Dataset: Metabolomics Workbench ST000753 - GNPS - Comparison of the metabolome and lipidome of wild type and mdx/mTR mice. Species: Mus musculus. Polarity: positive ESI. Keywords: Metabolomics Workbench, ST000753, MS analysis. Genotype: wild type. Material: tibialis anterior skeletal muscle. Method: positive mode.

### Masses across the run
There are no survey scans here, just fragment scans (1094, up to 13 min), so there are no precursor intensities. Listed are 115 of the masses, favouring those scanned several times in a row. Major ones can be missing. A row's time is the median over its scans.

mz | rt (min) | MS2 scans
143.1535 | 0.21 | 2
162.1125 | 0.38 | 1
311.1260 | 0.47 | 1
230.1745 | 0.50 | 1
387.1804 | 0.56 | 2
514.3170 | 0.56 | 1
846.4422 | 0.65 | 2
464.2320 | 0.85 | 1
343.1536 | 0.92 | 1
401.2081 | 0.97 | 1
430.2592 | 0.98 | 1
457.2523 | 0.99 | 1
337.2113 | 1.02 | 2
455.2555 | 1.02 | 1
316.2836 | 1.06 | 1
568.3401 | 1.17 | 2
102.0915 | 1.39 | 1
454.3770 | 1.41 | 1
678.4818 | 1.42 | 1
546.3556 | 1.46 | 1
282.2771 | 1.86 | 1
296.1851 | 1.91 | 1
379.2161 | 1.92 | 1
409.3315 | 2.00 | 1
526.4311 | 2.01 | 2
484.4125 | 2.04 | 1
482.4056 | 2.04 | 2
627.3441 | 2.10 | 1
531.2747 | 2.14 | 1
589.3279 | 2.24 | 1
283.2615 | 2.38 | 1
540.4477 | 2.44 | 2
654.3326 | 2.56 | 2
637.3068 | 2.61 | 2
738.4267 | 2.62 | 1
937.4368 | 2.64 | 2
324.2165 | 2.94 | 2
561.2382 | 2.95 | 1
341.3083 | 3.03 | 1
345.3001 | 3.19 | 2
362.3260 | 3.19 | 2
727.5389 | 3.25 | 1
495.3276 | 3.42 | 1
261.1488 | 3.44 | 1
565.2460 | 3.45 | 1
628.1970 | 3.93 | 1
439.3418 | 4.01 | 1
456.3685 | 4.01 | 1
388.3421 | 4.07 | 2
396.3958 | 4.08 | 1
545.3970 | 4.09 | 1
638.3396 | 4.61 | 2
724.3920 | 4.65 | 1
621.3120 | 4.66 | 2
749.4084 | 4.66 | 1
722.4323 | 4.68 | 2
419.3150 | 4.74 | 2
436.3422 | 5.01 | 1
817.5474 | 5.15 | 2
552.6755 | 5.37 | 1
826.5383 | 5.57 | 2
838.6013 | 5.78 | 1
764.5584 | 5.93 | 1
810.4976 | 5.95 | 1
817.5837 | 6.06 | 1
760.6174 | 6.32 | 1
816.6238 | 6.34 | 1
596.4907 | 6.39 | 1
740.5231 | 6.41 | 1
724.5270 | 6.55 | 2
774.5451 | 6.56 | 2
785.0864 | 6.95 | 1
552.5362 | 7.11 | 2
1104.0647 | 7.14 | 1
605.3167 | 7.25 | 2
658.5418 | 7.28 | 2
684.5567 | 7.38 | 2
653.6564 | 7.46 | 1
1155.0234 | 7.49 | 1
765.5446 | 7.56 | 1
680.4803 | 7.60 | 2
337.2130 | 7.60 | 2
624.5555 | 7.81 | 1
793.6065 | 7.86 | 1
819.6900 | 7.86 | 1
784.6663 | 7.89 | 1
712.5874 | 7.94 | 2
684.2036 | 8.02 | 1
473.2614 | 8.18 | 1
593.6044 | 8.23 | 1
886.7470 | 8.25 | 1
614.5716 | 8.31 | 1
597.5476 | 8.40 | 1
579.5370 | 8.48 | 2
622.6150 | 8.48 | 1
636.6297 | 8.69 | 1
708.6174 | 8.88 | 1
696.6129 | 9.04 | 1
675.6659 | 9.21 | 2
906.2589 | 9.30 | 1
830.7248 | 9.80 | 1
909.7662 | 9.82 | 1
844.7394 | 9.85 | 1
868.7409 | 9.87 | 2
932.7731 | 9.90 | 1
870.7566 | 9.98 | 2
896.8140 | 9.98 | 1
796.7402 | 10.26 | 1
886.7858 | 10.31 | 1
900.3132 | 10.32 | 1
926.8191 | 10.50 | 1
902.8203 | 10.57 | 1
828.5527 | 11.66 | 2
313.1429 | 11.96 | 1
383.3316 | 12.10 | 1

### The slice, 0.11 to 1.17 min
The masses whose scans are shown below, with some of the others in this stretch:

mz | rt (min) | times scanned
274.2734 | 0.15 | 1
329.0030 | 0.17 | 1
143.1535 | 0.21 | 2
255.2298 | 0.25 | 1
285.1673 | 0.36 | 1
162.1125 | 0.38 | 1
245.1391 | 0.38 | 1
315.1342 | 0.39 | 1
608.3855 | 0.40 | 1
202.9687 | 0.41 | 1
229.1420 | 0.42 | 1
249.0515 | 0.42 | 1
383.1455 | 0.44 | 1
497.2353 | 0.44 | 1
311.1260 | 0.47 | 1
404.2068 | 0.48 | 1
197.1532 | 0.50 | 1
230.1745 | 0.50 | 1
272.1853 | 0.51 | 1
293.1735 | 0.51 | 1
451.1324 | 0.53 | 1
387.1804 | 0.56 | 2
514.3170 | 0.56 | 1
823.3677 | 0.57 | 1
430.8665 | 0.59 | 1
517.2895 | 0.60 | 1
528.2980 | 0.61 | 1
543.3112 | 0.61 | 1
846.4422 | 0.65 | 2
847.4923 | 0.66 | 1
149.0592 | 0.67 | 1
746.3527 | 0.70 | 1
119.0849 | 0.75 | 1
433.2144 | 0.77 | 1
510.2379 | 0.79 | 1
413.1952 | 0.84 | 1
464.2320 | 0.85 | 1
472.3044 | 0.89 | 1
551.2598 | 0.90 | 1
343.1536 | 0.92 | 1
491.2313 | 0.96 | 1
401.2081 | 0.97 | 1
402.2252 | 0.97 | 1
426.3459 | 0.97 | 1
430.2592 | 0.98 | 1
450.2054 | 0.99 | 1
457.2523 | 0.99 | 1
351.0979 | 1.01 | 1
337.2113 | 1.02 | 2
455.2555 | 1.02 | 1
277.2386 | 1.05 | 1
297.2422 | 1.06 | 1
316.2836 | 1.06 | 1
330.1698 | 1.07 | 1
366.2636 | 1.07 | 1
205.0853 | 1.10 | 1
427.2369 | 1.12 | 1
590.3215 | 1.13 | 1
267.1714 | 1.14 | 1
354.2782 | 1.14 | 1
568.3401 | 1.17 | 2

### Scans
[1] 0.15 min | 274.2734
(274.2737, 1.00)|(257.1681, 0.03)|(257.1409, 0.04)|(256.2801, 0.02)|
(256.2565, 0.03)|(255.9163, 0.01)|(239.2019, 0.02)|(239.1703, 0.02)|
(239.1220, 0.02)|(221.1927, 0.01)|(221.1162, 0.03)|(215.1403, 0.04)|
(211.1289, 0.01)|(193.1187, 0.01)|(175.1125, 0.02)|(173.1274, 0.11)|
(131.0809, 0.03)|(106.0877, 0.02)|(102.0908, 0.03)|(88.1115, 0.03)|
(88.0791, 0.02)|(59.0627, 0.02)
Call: Tentative composition C16H36NO2+.

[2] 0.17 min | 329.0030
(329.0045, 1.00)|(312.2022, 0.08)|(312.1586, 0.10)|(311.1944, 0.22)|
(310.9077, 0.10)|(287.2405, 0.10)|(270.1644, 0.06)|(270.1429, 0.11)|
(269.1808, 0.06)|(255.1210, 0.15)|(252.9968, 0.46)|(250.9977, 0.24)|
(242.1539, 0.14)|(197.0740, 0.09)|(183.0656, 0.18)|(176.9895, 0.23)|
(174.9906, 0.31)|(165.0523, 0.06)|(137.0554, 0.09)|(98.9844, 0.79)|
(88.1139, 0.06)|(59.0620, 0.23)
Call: Tentative composition C10H14KN2O4S2+.

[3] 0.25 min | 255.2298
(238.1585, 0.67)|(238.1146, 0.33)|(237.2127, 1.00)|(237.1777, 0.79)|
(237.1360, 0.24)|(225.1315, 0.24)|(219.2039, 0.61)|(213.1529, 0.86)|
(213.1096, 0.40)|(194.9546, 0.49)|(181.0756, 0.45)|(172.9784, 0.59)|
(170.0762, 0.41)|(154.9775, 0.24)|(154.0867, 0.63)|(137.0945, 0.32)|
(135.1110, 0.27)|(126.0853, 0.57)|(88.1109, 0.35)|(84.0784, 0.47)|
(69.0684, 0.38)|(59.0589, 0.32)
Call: No confident match or formula.

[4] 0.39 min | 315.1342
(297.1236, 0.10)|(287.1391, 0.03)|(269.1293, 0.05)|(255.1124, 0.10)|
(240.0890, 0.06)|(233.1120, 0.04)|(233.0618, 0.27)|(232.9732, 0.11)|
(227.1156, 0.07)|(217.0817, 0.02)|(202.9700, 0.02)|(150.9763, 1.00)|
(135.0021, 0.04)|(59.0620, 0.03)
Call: Tentative composition C17H19N2O4+. This spectrum alone may not be enough to confirm it.

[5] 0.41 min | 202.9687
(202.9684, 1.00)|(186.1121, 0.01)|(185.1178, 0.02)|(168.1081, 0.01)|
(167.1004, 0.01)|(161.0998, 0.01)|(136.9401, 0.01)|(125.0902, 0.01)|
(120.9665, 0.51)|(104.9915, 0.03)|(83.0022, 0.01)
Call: Probably not a sample metabolite as such: salt cluster ion, C4H6O4Na2K+.

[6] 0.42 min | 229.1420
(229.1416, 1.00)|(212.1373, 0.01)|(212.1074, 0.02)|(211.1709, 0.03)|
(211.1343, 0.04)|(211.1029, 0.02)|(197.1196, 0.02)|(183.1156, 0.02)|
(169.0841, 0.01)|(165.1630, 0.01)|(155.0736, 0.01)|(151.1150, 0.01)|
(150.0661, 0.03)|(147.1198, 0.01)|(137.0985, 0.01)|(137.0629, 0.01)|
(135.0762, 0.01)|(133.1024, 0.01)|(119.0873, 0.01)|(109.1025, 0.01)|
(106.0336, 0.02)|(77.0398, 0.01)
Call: No confident match or formula.

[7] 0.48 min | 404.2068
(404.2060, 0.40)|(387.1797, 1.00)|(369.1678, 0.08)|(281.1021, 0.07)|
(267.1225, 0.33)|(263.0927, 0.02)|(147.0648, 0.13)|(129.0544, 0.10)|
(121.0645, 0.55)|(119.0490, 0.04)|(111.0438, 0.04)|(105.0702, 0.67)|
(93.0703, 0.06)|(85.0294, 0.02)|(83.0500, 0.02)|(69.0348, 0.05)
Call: Ion C22H30NO6+, likely [M+NH4]+ of C22H26O6; structure open.
Peak assignments:
404.2060 C22H30NO6+ (precursor)
387.1797 C22H27O6+
369.1678 C22H25O5+
281.1021 C14H17O6+
267.1225 C14H19O5+
147.0648 C6H11O4+
129.0544 C6H9O3+
121.0645 C8H9O+
105.0702 C8H9+
93.0703 C7H9+
Structure candidates for C22H26O6 [M+NH4]+, most likely first:
0.47 Cc1ccc(C2OC3COC(c4ccc(C)cc4)OC3C(C(O)CO)O2)cc1
0.06 Cc1cccc(C2OC3COC(c4cccc(C)c4)OC3C(C(O)CO)O2)c1
0.05 Cc1ccccc1C1OC2COC(c3ccccc3C)OC2C(C(O)CO)O1
0.04 Cc1ccc(C2OCC(C3OC(c4ccc(C)cc4)OC3C(O)CO)O2)cc1
0.38 none of these

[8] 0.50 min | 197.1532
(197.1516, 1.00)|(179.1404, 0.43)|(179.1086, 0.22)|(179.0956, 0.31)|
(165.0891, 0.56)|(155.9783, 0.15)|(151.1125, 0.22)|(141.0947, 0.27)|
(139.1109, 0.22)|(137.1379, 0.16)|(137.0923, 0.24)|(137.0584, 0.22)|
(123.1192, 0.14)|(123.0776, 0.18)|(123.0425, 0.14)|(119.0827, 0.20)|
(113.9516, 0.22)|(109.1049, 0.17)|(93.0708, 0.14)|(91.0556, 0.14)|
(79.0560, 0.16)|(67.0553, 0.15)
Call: By mass alone: 151.1125 C10H15O+.

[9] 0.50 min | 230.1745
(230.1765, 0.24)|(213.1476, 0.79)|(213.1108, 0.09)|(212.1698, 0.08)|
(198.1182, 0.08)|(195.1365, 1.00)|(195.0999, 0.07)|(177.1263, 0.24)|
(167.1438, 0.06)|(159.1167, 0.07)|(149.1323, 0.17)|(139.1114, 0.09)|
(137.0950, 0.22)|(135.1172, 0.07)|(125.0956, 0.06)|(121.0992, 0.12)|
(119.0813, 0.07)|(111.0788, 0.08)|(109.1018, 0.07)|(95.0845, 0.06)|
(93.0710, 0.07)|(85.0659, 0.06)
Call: Losses from the precursor: NH3 to 213.1476, H2O + NH3 to 195.1365. By mass alone: 167.1438 C11H19O+, 109.1018 C8H13+.

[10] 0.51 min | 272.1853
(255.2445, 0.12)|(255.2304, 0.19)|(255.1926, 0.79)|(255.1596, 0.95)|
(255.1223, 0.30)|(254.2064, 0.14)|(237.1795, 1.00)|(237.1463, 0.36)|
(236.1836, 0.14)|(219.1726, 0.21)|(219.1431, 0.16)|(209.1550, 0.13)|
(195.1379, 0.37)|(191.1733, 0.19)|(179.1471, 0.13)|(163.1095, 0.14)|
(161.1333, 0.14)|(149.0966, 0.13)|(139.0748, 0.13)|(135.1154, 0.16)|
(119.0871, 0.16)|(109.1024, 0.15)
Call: Unassigned.

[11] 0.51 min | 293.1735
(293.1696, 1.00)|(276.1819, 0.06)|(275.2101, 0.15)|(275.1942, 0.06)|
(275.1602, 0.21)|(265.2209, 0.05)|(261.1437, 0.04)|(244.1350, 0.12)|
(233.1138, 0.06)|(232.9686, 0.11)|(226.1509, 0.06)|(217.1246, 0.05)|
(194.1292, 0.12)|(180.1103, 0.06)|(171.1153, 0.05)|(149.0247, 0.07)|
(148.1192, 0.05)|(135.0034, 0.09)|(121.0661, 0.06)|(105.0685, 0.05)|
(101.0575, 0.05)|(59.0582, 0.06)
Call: No confident match or formula.

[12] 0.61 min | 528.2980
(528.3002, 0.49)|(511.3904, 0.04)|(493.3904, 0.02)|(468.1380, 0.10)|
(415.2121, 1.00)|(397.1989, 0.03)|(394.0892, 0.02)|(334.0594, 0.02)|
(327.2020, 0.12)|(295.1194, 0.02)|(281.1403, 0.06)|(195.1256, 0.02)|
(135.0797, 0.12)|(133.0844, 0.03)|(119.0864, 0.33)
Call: Ranked ion formulas (unconfirmed): C30H42NO7+ 0.23. By mass alone: 119.0864 C9H11+.

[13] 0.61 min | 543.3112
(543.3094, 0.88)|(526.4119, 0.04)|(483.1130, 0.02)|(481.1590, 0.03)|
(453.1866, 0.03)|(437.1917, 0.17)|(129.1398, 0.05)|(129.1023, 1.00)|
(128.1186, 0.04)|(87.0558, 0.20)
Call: Ranked ion formulas (unconfirmed): C27H47N2O7S+ 0.13. By mass alone: 129.1023 C6H13N2O+, 87.0558 C3H7N2O+.

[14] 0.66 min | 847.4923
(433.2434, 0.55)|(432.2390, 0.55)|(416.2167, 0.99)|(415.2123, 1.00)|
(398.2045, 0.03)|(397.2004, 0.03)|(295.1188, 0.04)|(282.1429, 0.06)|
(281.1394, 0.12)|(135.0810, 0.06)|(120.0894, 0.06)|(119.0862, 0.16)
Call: By mass alone: 135.0810 C9H11O+, 119.0862 C9H11+.

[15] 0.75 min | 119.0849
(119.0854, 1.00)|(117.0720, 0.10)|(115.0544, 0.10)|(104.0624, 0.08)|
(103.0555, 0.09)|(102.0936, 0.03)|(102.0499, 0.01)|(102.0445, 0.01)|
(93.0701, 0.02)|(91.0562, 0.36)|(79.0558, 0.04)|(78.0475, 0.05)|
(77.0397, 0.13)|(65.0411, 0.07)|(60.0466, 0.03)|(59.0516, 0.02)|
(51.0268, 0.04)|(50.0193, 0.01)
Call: By mass alone: 93.0701 C7H9+.

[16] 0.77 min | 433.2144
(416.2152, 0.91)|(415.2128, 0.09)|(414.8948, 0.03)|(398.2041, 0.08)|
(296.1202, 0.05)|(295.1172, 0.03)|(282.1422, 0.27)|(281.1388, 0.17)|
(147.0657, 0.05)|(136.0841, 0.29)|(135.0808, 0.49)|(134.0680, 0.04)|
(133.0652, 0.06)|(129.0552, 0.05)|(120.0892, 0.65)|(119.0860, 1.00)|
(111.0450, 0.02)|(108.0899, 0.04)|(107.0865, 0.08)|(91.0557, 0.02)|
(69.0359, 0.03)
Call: By mass alone: 135.0808 C9H11O+, 129.0552 C6H9O3+, 119.0860 C9H11+.

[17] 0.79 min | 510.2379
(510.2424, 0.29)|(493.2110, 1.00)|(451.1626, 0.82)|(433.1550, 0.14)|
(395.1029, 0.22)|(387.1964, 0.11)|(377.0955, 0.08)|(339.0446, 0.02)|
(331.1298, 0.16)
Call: Ranked ion formulas (unconfirmed): C31H32N3O4+ 0.40. Losses from the precursor: NH3 to 493.2110, C3H9N to 451.1626.

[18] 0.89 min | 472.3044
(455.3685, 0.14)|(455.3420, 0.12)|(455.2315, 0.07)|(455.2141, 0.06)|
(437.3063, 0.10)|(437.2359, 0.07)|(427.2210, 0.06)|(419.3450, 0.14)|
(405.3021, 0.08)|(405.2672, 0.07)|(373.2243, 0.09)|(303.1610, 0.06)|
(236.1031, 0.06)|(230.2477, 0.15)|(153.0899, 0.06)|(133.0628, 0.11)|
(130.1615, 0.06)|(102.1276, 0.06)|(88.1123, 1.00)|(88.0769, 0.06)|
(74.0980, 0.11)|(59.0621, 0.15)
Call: By mass alone: 102.1276 C6H16N+, 88.1123 C5H14N+.

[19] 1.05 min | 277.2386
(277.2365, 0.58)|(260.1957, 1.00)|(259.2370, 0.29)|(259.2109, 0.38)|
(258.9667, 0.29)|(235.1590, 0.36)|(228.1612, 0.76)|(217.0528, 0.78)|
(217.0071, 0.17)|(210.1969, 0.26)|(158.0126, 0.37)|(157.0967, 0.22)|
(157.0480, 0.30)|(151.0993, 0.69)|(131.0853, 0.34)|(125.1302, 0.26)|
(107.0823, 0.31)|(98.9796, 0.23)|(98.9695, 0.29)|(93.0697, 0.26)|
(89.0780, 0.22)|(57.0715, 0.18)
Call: Unassigned.

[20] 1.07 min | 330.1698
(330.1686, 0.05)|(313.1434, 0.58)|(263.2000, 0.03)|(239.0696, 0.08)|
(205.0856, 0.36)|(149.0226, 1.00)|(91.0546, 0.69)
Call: [M+NH4]+ of C19H20O4: Benzyl butyl phthalate, CCCCOC(=O)c1ccccc1C(=O)OCc1ccccc1, or an isomer much like it. Class: Benzene and substituted derivatives.
Peak assignments:
330.1686 C19H24NO4+ (precursor)
313.1434 C19H21O4+
205.0856 C12H13O3+
149.0226 C8H5O3+
91.0546 C7H7+

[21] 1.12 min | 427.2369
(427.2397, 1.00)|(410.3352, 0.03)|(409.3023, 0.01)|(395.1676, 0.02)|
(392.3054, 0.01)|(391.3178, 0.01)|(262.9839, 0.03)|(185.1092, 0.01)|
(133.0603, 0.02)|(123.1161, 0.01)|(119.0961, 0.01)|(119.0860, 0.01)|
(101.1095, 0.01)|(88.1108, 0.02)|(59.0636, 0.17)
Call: By mass alone: 123.1161 C9H15+, 119.0860 C9H11+.

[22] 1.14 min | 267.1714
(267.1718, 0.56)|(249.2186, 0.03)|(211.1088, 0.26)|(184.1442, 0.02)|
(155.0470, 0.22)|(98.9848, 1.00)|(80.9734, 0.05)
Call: C12H27O4P, seen as [M+H]+; assigned to Tributyl phosphate, CCCCOP(=O)(OCCCC)OCCCC.
Peak assignments:
267.1718 C12H28O4P+ (precursor)
211.1088 C8H20O4P+
155.0470 C4H12O4P+
98.9848 H4O4P+
80.9734 H2O3P+
Structure candidates for C12H27O4P [M+H]+, most likely first:
0.92 Tributyl phosphate, CCCCOP(=O)(OCCCC)OCCCC
0.08 none of these

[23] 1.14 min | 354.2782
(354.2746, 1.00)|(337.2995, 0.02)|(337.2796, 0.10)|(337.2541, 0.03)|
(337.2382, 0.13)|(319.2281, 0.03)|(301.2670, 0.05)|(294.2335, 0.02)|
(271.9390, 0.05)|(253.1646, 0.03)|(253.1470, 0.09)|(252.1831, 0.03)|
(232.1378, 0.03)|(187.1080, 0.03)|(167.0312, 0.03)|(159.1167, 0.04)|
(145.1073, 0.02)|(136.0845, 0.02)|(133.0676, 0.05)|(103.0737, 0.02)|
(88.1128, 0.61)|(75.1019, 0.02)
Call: Ranked ion formulas (unconfirmed): C24H36NO+ 0.55. Top candidate: [M+H]+ of C24H35NO. Assuming C24H36NO+: fragments: 337.2541 C24H33O+, 159.1167 C12H15+, 88.1128 C5H14N+.

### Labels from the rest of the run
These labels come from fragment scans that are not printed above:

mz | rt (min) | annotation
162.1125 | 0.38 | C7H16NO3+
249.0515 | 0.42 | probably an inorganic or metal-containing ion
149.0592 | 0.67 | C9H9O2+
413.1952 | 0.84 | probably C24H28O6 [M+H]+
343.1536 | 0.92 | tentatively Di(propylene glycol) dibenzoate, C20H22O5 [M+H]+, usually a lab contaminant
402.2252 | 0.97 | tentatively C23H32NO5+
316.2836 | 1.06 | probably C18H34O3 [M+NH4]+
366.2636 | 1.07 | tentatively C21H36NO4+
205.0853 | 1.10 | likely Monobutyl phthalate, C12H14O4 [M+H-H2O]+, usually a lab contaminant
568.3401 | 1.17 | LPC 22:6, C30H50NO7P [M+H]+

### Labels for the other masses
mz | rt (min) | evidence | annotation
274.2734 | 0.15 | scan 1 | tentatively C16H36NO2+
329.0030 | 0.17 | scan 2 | tentatively C10H14KN2O4S2+
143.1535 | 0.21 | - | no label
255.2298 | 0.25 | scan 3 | no label
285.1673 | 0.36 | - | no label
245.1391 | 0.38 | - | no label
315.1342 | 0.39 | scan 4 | tentatively C17H19N2O4+
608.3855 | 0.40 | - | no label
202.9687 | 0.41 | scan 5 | probably a salt cluster ion
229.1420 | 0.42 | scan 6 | no label
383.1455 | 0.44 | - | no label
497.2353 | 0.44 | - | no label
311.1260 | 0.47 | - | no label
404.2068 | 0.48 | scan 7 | probably C22H26O6 [M+NH4]+
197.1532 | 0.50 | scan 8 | no label
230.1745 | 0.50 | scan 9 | no label
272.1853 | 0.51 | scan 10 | no label
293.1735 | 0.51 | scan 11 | no label
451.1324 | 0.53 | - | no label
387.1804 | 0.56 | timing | probably [M+H]+ of the molecule that gives 404.2068 (C22H26O6)
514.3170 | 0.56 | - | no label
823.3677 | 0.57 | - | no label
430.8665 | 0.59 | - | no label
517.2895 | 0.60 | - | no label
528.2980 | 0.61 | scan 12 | no label
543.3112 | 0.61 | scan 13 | no label
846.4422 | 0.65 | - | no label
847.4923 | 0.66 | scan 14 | no label
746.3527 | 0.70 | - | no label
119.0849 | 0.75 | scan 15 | no label
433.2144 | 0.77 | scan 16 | no label
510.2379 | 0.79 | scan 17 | no label
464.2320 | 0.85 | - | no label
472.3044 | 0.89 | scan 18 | no label
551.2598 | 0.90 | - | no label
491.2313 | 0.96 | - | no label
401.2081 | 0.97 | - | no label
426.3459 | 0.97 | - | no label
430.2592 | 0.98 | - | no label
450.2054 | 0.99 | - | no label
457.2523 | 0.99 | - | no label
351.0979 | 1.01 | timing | probably [M+K]+ of the molecule that gives 330.1698 (Benzyl butyl phthalate or an isomer), usually a lab contaminant
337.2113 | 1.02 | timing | probably [M+K]+ of the molecule that gives 316.2836 (C18H34O3)
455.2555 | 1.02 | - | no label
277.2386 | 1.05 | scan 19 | no label
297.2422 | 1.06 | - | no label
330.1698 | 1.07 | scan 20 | Benzyl butyl phthalate or an isomer, C19H20O4 [M+NH4]+, usually a lab contaminant
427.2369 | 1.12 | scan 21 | no label
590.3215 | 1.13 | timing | probably [M+Na]+ of the molecule that gives 568.3401 (LPC 22:6)
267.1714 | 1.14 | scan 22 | Tributyl phosphate, C12H27O4P [M+H]+, usually a lab contaminant
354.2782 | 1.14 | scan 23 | no label

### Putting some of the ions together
- At 0.48 min, 2 masses probably come from one molecule, C22H26O6: 404.2068 [M+NH4]+ and 387.1804 [M+H]+.
- At 1.06 min, 2 masses probably come from one molecule, C18H34O3: 316.2836 [M+NH4]+ and 337.2113 [M+K]+.
- At 1.07 min, 2 masses probably come from one molecule, Benzyl butyl phthalate or an isomer (C19H20O4), usually a lab contaminant: 330.1698 [M+NH4]+ and 351.0979 [M+K]+.
- At 1.17 min, 2 masses probably come from one molecule, LPC 22:6 (C30H50NO7P): 568.3401 [M+H]+ and 590.3215 [M+Na]+.